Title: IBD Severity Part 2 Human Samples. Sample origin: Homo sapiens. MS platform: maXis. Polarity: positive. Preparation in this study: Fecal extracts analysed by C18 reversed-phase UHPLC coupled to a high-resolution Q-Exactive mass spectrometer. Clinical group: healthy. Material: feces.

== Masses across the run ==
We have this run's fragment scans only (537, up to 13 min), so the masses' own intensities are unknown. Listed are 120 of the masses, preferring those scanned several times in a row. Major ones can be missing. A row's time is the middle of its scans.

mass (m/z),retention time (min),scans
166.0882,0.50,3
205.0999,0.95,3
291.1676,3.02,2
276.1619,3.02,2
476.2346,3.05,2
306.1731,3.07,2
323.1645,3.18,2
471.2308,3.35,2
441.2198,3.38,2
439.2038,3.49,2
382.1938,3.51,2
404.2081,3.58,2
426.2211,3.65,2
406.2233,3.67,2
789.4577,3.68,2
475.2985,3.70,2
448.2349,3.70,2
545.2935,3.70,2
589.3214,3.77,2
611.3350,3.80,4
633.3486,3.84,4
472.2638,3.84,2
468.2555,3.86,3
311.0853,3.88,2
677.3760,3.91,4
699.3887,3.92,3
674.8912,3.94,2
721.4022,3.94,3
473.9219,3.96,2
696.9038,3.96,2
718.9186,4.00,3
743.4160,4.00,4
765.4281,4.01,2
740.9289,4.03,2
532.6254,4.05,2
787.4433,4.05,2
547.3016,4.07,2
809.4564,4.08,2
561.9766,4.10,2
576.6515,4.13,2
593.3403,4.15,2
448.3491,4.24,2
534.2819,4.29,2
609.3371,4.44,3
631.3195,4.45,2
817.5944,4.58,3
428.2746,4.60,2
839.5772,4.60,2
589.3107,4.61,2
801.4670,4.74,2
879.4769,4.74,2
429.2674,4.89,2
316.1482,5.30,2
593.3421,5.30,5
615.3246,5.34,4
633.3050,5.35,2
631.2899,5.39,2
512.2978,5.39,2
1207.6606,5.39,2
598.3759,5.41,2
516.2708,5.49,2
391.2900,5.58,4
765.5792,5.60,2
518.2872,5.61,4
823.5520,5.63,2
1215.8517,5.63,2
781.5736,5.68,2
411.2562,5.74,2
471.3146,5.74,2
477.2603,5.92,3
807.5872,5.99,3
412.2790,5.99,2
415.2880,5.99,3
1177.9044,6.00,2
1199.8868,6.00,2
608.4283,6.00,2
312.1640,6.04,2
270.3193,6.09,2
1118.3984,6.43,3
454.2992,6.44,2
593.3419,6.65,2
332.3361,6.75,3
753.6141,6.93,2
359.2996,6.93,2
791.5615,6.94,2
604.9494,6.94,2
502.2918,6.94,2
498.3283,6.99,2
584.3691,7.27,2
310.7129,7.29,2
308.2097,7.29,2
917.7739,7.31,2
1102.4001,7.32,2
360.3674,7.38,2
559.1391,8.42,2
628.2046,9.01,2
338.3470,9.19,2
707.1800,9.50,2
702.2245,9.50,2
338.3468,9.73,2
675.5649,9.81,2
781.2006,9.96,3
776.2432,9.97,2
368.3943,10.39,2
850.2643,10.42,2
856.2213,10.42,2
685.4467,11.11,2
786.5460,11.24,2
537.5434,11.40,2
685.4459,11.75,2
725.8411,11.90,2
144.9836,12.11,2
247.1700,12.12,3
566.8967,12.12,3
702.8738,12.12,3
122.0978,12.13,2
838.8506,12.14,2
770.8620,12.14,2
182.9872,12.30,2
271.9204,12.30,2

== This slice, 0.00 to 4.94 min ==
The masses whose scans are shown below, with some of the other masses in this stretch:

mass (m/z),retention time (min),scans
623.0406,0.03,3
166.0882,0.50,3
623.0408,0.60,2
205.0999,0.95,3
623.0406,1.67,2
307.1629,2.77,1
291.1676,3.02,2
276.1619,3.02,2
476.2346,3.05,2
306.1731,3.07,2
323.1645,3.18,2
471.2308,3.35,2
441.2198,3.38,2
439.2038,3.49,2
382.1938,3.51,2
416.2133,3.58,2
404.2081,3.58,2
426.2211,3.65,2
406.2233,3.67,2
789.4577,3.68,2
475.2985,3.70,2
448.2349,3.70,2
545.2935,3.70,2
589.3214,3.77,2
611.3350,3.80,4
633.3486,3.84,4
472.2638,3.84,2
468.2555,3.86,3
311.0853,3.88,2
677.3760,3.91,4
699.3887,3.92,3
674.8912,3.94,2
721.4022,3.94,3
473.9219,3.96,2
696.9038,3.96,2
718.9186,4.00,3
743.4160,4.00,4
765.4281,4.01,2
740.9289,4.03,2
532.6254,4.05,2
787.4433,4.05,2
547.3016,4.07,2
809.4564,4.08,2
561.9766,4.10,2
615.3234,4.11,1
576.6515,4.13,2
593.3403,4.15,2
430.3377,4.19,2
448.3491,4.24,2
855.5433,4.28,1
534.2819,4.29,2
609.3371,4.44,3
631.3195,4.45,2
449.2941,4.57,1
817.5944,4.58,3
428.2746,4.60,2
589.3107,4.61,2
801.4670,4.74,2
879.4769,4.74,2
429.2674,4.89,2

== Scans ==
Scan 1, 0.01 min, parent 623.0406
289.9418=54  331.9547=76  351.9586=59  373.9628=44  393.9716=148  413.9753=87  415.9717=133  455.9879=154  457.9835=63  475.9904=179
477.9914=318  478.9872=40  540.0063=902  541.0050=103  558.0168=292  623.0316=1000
Reads as inorganic or metal-containing ion. A better scan would help confirm this.

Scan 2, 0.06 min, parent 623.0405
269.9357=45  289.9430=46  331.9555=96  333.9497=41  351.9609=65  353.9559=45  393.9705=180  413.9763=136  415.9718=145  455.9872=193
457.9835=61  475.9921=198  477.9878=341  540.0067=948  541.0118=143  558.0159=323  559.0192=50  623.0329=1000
Reads as inorganic or metal-containing ion. A better scan would help confirm this.

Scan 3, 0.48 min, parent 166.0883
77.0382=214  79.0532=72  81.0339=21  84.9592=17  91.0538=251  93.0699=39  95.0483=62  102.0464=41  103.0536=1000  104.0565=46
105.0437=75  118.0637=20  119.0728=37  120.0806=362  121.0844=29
[M+H]+ of C9H11NO2; best candidate, uncertain: Phenylalanine, NC(Cc1ccccc1)C(=O)O.
Candidates for C9H11NO2 [M+H]+, with the chance of each: Phenylalanine, NC(Cc1ccccc1)C(=O)O 68% | other 32%
Fragment ions: m/z 77.0382 C6H5+ (loss of C3H7NO2) | m/z 79.0532 C6H7+ (loss of C3H5NO2) | m/z 91.0538 C7H7+ (loss of C2H5NO2) | m/z 95.0483 C6H7O+ (loss of C3H5NO) | m/z 103.0536 C8H7+ (loss of CH5NO2) | m/z 120.0806 C8H10N+ (loss of CH2O2)

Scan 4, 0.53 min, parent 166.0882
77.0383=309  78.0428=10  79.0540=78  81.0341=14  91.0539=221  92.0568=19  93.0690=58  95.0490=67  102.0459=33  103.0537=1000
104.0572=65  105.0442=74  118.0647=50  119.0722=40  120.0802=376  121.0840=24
[M+H]+ of C9H11NO2; best candidate, uncertain: Phenylalanine, NC(Cc1ccccc1)C(=O)O.
Candidates for C9H11NO2 [M+H]+, with the chance of each: Phenylalanine, NC(Cc1ccccc1)C(=O)O 68% | other 32%
Fragment ions: m/z 77.0383 C6H5+ (loss of C3H7NO2) | m/z 79.0540 C6H7+ (loss of C3H5NO2) | m/z 91.0539 C7H7+ (loss of C2H5NO2) | m/z 93.0690 C7H9+ (loss of C2H3NO2) | m/z 95.0490 C6H7O+ (loss of C3H5NO) | m/z 103.0537 C8H7+ (loss of CH5NO2) | m/z 118.0647 C8H8N+ (loss of CH4O2) | m/z 120.0802 C8H10N+ (loss of CH2O2)

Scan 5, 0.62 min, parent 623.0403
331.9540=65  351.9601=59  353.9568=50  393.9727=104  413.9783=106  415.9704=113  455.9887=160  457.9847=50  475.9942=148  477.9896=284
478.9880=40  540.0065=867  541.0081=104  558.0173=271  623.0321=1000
Reads as inorganic or metal-containing ion. A better scan would help confirm this.

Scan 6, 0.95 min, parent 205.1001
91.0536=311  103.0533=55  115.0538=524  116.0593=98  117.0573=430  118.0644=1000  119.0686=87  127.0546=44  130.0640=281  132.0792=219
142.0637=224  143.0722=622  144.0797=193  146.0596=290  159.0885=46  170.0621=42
C11H13N2O2+; most likely C11H12N2O2 as [M+H]+. No structure assigned. Likely class: Indoles and derivatives.
Candidates for C11H12N2O2 [M+H]+, with the chance of each: Tryptophan, NC(Cc1c[nH]c2ccccc12)C(=O)O 16% | other 84%
Fragment ions: m/z 91.0536 C7H7+ | m/z 103.0533 C8H7+ | m/z 115.0538 C9H7+ (loss of C2H6N2O2) | m/z 118.0644 C8H8N+ (loss of C3H5NO2) | m/z 127.0546 C10H7+ (loss of CH6N2O2) | m/z 130.0640 C9H8N+ (loss of C2H5NO2) | m/z 132.0792 C9H10N+ (loss of C2H3NO2) | m/z 142.0637 C10H8N+ (loss of CH5NO2) | m/z 144.0797 C10H10N+ (loss of CH3NO2) | m/z 146.0596 C9H8NO+ (loss of C2H5NO)

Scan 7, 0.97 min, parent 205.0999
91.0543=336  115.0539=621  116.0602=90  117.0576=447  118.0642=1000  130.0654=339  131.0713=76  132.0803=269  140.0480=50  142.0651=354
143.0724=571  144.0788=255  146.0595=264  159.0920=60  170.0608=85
C11H13N2O2+; most likely C11H12N2O2 as [M+H]+. No structure assigned. Likely class: Indoles and derivatives.
Candidates for C11H12N2O2 [M+H]+, with the chance of each: Tryptophan, NC(Cc1c[nH]c2ccccc12)C(=O)O 16% | other 84%
Fragment ions: m/z 91.0543 C7H7+ | m/z 115.0539 C9H7+ (loss of C2H6N2O2) | m/z 118.0642 C8H8N+ (loss of C3H5NO2) | m/z 130.0654 C9H8N+ (loss of C2H5NO2) | m/z 132.0803 C9H10N+ (loss of C2H3NO2) | m/z 140.0480 C10H6N+ | m/z 142.0651 C10H8N+ (loss of CH5NO2) | m/z 144.0788 C10H10N+ (loss of CH3NO2) | m/z 146.0595 C9H8NO+ (loss of C2H5NO) | m/z 159.0920 C10H11N2+ (loss of CH2O2) | m/z 170.0608 C11H8NO+ (loss of H2O + NH3)

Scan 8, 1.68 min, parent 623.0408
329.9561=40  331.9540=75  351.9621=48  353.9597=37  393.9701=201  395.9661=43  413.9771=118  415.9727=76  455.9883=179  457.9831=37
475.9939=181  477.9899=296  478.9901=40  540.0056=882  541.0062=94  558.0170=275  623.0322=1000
Reads as inorganic or metal-containing ion. A better scan would help confirm this.

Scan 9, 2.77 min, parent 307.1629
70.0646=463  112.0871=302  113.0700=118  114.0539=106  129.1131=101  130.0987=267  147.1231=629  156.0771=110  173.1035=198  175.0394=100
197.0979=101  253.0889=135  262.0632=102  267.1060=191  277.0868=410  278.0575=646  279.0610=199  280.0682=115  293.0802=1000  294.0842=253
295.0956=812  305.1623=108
Reads as metal adduct ion.

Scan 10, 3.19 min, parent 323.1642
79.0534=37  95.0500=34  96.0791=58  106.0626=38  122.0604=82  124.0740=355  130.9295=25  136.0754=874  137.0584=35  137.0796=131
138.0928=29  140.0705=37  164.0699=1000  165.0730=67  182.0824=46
Tentative composition C16H23N2O5+. A better scan would help confirm this.
Fragment ions: m/z 96.0791 C6H10N+ | m/z 122.0604 C7H8NO+ | m/z 124.0740 C7H10NO+ | m/z 136.0754 C8H10NO+ | m/z 164.0699 C9H10NO2+

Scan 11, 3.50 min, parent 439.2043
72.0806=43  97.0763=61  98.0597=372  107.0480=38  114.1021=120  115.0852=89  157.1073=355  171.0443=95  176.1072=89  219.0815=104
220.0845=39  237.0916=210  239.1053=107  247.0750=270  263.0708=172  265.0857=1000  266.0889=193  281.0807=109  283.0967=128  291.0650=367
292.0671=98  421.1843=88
[M+H]+ of C23H26N4O5; a weak lead is NC(N)=NCCCCNC(=O)C1c2cc(C=CC(=O)O)ccc2OC1c1ccc(O)cc1 or something close to it.
Candidates for C23H26N4O5 [M+H]+, with the chance of each: NC(N)=NCCCCNC(=O)C1c2cc(C=CC(=O)O)ccc2OC1c1ccc(O)cc1 38% | NC(N)=NCCCCNC(=O)C=Cc1ccc2c(c1)C(C(=O)O)C(c1ccc(O)cc1)O2 7% | N=C(N)NCCCCNC(=O)C1C(=Cc2ccc(O)cc2)C(=O)OC1c1ccc(O)cc1 (in silico) 3% | other 52%
Fragment ions: m/z 72.0806 C4H10N+ | m/z 97.0763 C5H9N2+ | m/z 98.0597 C5H8NO+ | m/z 114.1021 C5H12N3+ | m/z 115.0852 C5H11N2O+ | m/z 157.1073 C6H13N4O+ | m/z 171.0443 C11H7O2+ | m/z 176.1072 C11H14NO+ | m/z 219.0815 C16H11O+ | m/z 237.0916 C16H13O2+ | m/z 239.1053 C16H15O2+ | m/z 247.0750 C17H11O2+ | m/z 263.0708 C17H11O3+ | m/z 265.0857 C17H13O3+ | m/z 281.0807 C17H13O4+ | m/z 283.0967 C17H15O4+ | m/z 291.0650 C18H11O4+ | m/z 421.1843 C23H25N4O4+ (loss of H2O)

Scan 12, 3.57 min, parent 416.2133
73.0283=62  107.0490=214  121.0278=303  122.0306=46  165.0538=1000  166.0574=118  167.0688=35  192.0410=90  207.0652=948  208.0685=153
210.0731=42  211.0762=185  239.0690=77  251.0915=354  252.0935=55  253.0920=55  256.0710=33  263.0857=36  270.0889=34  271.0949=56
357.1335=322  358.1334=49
Tentative composition C23H30NO6+.
Fragment ions: m/z 73.0283 C3H5O2+ | m/z 107.0490 C7H7O+ | m/z 121.0278 C7H5O2+ | m/z 165.0538 C9H9O3+ | m/z 207.0652 C11H11O4+ | m/z 211.0762 C14H11O2+ | m/z 239.0690 C15H11O3+ | m/z 251.0915 C13H15O5+ | m/z 271.0949 C16H15O4+ | m/z 357.1335 C20H21O6+ (loss of C3H9N)

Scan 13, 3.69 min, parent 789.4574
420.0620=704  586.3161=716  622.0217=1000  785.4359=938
Tentative composition C34H70NaO18+. A better scan would help confirm this.

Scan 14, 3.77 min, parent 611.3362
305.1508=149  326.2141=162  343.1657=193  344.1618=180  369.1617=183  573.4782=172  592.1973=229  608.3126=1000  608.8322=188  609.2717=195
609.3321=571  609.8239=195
Tentative composition C33H45N4O7+. The selected precursor is its M+2 isotope peak.

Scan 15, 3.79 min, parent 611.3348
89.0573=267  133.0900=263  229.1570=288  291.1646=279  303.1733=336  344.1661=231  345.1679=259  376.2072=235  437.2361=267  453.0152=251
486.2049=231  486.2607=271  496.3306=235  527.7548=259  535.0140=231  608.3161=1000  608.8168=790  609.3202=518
Tentative composition C33H45N4O7+. The selected precursor is its M+2 isotope peak.

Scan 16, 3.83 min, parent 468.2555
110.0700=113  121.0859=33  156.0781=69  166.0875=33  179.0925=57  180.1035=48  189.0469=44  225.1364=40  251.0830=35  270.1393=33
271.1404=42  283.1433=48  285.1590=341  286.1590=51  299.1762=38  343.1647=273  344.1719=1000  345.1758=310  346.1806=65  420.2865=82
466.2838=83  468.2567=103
Tentative composition C26H34N3O5+. A better scan would help confirm this.
Fragment ions: m/z 110.0700 C5H8N3+ | m/z 156.0781 C11H10N+ | m/z 283.1433 C17H19N2O2+ | m/z 286.1590 C21H20N+

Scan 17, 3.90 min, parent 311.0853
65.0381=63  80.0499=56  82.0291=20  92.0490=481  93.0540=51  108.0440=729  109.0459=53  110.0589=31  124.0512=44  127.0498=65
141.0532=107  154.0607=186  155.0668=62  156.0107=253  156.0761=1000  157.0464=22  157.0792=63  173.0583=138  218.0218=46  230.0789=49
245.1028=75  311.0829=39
[M+H]+ of C12H14N4O4S; best candidate, uncertain: Sulfadimethoxine, COc1cc(NS(=O)(=O)c2ccc(N)cc2)nc(OC)n1. Likely class: Benzene and substituted derivatives. A better scan would help confirm this.
Candidates for C12H14N4O4S [M+H]+, with the chance of each: Sulfadimethoxine, COc1cc(NS(=O)(=O)c2ccc(N)cc2)nc(OC)n1 68% | Sulfadoxine, COc1ncnc(NS(=O)(=O)c2ccc(N)cc2)c1OC 7% | sulphamoprine, COc1cc(OC)nc(NS(=O)(=O)c2ccc(N)cc2)n1 5% | other 20%
Fragment ions: m/z 65.0381 C5H5+ | m/z 80.0499 C5H6N+ | m/z 92.0490 C6H6N+ | m/z 108.0440 C6H6NO+ | m/z 127.0498 C5H7N2O2+ | m/z 141.0532 C7H9O3+ | m/z 154.0607 C6H8N3O2+ | m/z 156.0107 C6H6NO2S+ | m/z 156.0761 C6H10N3O2+ | m/z 218.0218 C6H8N3O4S+ (loss of C6H7N) | m/z 245.1028 C12H13N4O2+ (loss of H2O2S)

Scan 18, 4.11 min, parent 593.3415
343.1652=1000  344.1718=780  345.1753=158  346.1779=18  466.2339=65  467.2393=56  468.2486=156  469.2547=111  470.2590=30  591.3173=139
Tentative composition C33H45N4O6+. A better scan would help confirm this.
Fragment ions: m/z 344.1718 C22H22N3O+ | m/z 467.2393 C28H35O6+ | m/z 469.2547 C28H37O6+

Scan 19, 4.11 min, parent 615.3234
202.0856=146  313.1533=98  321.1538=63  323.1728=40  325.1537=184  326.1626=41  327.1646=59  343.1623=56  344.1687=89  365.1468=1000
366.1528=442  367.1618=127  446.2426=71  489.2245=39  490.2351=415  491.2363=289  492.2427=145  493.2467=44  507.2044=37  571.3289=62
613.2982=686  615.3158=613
[M+Na]+ of C33H44N4O6; best candidate, uncertain: Urobilinogen, CCC1=C(C)C(Cc2[nH]c(Cc3[nH]c(CC4NC(=O)C(C)=C4CC)c(C)c3CCC(=O)O)c(CCC(=O)O)c2C)NC1=O. Likely class: Tetrapyrroles and derivatives.
Candidates for C33H44N4O6 [M+Na]+, with the chance of each: Urobilinogen, CCC1=C(C)C(Cc2[nH]c(Cc3[nH]c(CC4NC(=O)C(C)=C4CC)c(C)c3CCC(=O)O)c(CCC(=O)O)c2C)NC1=O 61% | CCC1=C(C)C(Cc2[nH]c(Cc3[nH]c(CC4NC(=O)C(CC)=C4C)c(C)c3CCC(=O)O)c(CCC(=O)O)c2C)NC1=O 5% | other 34%
Fragment ions: m/z 202.0856 C12H12NO2+ | m/z 571.3289 C32H44N4NaO4+ (loss of CO2) | m/z 615.3158 C33H44N4NaO6+ precursor

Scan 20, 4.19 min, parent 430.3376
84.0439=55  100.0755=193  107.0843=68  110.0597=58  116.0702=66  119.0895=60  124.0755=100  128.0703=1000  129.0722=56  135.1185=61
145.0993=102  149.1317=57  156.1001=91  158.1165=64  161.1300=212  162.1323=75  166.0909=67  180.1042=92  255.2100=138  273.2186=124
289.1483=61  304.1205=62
Tentative composition C27H44NO3+. A better scan would help confirm this.
Fragment ions: m/z 84.0439 C4H6NO+ | m/z 100.0755 C5H10NO+ | m/z 107.0843 C8H11+ | m/z 110.0597 C6H8NO+ | m/z 116.0702 C5H10NO2+ | m/z 124.0755 C7H10NO+ | m/z 128.0703 C6H10NO2+ | m/z 145.0993 C11H13+ | m/z 149.1317 C11H17+ | m/z 156.1001 C8H14NO2+ | m/z 158.1165 C8H16NO2+ | m/z 161.1300 C12H17+ | m/z 255.2100 C19H27+ | m/z 273.2186 C19H29O+

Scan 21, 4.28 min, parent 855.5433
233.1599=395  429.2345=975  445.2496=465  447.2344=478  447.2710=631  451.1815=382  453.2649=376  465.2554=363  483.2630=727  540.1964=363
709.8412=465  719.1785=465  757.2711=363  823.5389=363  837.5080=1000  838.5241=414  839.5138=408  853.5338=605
Tentative composition C48H80KO10+. Another ion of the same compound would help confirm this.

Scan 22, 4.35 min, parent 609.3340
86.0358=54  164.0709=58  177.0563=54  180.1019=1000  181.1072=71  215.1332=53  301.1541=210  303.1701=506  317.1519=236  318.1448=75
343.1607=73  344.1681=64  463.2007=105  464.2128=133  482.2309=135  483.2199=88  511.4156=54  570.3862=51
C33H45N4O7+; most likely C33H44N4O7 as [M+H]+. No structure assigned. A better scan would help confirm this.
Candidates for C33H44N4O7 [M+H]+, with the chance of each: CCC1=C(C)C(Cc2[nH]c(Cc3[nH]c(CC4NC(=O)C(C)=C4CCO)c(C)c3CCC(=O)O)c(CCC(=O)O)c2C)NC1=O 22% | CC=C1C(=O)NC(Cc2[nH]c(Cc3[nH]c(=CC4NC(=O)C(C)C4CC)c(=CO)c3CCC(=O)O)c(CCC(=O)O)c2C)C1C 3% | CCC1C(=O)NC(Cc2[nH]c(Cc3[nH]c(C=C4NC(=O)C(C)C4CC)c(C)c3CCC(=O)O)c(CCC(=O)O)c2C)C1=CO 3% | other 72%
Fragment ions: m/z 164.0709 C9H10NO2+ | m/z 180.1019 C10H14NO2+ | m/z 317.1519 C22H21O2+ | m/z 344.1681 C16H26NO7+ | m/z 463.2007 C30H27N2O3+ | m/z 464.2128 C26H30N3O5+

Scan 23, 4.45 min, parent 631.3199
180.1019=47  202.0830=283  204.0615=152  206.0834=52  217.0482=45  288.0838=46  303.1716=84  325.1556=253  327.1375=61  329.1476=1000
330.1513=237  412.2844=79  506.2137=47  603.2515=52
Comes out with scan 22, and together they fit one molecule, C33H44N4O7, as [M+H]+ there and [M+Na]+ here. That would make the ion C33H44N4NaO7+.
Candidates for C33H44N4O7 [M+Na]+, with the chance of each: CCC1=C(C)C(Cc2[nH]c(Cc3[nH]c(CC4NC(=O)C(C)=C4CCO)c(C)c3CCC(=O)O)c(CCC(=O)O)c2C)NC1=O 25% | other 75%
Fragment ions: m/z 180.1019 C10H14NO2+

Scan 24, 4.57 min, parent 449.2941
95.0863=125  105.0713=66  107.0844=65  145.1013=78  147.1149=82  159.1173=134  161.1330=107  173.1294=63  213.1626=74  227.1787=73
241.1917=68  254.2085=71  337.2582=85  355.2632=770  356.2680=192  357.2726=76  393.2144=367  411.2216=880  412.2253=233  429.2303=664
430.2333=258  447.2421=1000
Tentative composition C24H42NaO6+. Another ion of the same compound would help confirm this. Much of the strong signal is not assigned to this ion.

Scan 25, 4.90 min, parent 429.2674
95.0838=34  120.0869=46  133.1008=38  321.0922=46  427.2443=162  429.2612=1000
Tentative composition C24H38NaO5+. A better scan would help confirm this.

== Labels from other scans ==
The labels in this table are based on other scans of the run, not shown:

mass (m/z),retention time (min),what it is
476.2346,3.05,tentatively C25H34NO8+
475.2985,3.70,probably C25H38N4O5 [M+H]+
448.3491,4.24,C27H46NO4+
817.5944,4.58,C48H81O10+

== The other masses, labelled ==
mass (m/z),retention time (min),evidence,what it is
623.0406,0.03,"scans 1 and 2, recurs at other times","probably an inorganic or metal-containing ion (perhaps background, or a peak's tail)"
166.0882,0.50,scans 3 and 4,"tentatively Phenylalanine, C9H11NO2 [M+H]+"
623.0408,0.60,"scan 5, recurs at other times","probably an inorganic or metal-containing ion (perhaps background, or a peak's tail)"
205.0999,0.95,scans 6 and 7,probably C11H12N2O2 [M+H]+
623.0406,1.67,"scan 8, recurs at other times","probably an inorganic or metal-containing ion (perhaps background, or a peak's tail)"
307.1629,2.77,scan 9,probably a metal adduct ion
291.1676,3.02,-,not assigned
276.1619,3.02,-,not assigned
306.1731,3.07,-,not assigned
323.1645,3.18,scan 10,tentatively C16H23N2O5+
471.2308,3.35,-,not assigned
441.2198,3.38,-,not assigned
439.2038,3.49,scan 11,"tentatively NC(N)=NCCCCNC(=O)C1c2cc(C=CC(=O)O)ccc2OC1c1ccc(O)cc1 or an isomer, C23H26N4O5 [M+H]+"
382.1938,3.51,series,"probably a PEG-type polymer or detergent, one of a series with steps of C2H4O"
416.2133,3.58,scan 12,tentatively C23H30NO6+
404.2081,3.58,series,"probably a PEG-type polymer or detergent, one of a series with steps of C2H4O"
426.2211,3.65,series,"probably a PEG-type polymer or detergent, one of a series with steps of C2H4O"
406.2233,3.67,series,"probably a PEG-type polymer or detergent, one of a series with steps of C2H4O"
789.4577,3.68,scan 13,tentatively C34H70NaO18+
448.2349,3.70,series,"probably a PEG-type polymer or detergent, one of a series with steps of C2H4O"
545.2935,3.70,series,"probably a PEG-type polymer or detergent, one of a series with steps of C2H4O"
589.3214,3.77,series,"probably a PEG-type polymer or detergent, one of a series with steps of C2H4O"
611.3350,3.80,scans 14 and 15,"perhaps an isotope peak of C33H45N4O7+, in a PEG-type series, so probably a contaminant"
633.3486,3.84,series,"probably a PEG-type polymer or detergent, one of a series with steps of C2H4O"
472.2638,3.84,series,"probably a PEG-type polymer or detergent, one of a series with steps of C2H4O"
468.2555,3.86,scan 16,tentatively C26H34N3O5+
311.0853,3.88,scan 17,"tentatively Sulfadimethoxine, C12H14N4O4S [M+H]+, often an added standard"
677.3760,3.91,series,"probably a PEG-type polymer or detergent, one of a series with steps of C2H4O"
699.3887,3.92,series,"probably a PEG-type polymer or detergent, one of a series with steps of C2H4O"
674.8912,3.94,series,"probably a PEG-type polymer or detergent, one of a series with steps of C2H4O"
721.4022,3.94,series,"probably a PEG-type polymer or detergent, one of a series with steps of C2H4O"
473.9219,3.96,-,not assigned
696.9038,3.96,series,"probably a PEG-type polymer or detergent, one of a series with steps of C2H4O"
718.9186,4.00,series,"probably a PEG-type polymer or detergent, one of a series with steps of C2H4O"
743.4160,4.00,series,"probably a PEG-type polymer or detergent, one of a series with steps of C2H4O"
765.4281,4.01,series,"probably a PEG-type polymer or detergent, one of a series with steps of C2H4O"
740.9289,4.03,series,"probably a PEG-type polymer or detergent, one of a series with steps of C2H4O"
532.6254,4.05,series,"probably a PEG-type polymer or detergent, one of a series with steps of C2H4O"
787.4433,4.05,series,"probably a PEG-type polymer or detergent, one of a series with steps of C2H4O"
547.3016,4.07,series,"probably a PEG-type polymer or detergent, one of a series with steps of C2H4O"
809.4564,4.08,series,"probably a PEG-type polymer or detergent, one of a series with steps of C2H4O"
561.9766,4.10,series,"probably a PEG-type polymer or detergent, one of a series with steps of C2H4O"
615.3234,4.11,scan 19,"tentatively Urobilinogen, C33H44N4O6 [M+Na]+"
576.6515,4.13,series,"probably a PEG-type polymer or detergent, one of a series with steps of C2H4O"
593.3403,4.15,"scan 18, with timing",probably [M+H]+ of the molecule that gives 615.3234 (tentatively Urobilinogen)
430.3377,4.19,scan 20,tentatively C27H44NO3+
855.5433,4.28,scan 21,tentatively C48H80KO10+
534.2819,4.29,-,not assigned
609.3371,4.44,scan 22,probably C33H44N4O7 [M+H]+
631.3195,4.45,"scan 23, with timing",probably [M+Na]+ of the molecule that gives 609.3371 (C33H44N4O7)
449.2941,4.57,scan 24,tentatively C24H42NaO6+ (the spectrum may be mixed)
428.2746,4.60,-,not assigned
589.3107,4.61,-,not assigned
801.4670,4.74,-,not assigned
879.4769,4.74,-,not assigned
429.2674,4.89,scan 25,tentatively C24H38NaO5+

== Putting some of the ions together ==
- At 4.11 min, 2 masses probably come from one molecule, tentatively Urobilinogen (C33H44N4O6): 615.3234 [M+Na]+ and 593.3403 [M+H]+.
- At 4.44 min, 2 masses probably come from one molecule, C33H44N4O7: 609.3371 [M+H]+ and 631.3195 [M+Na]+.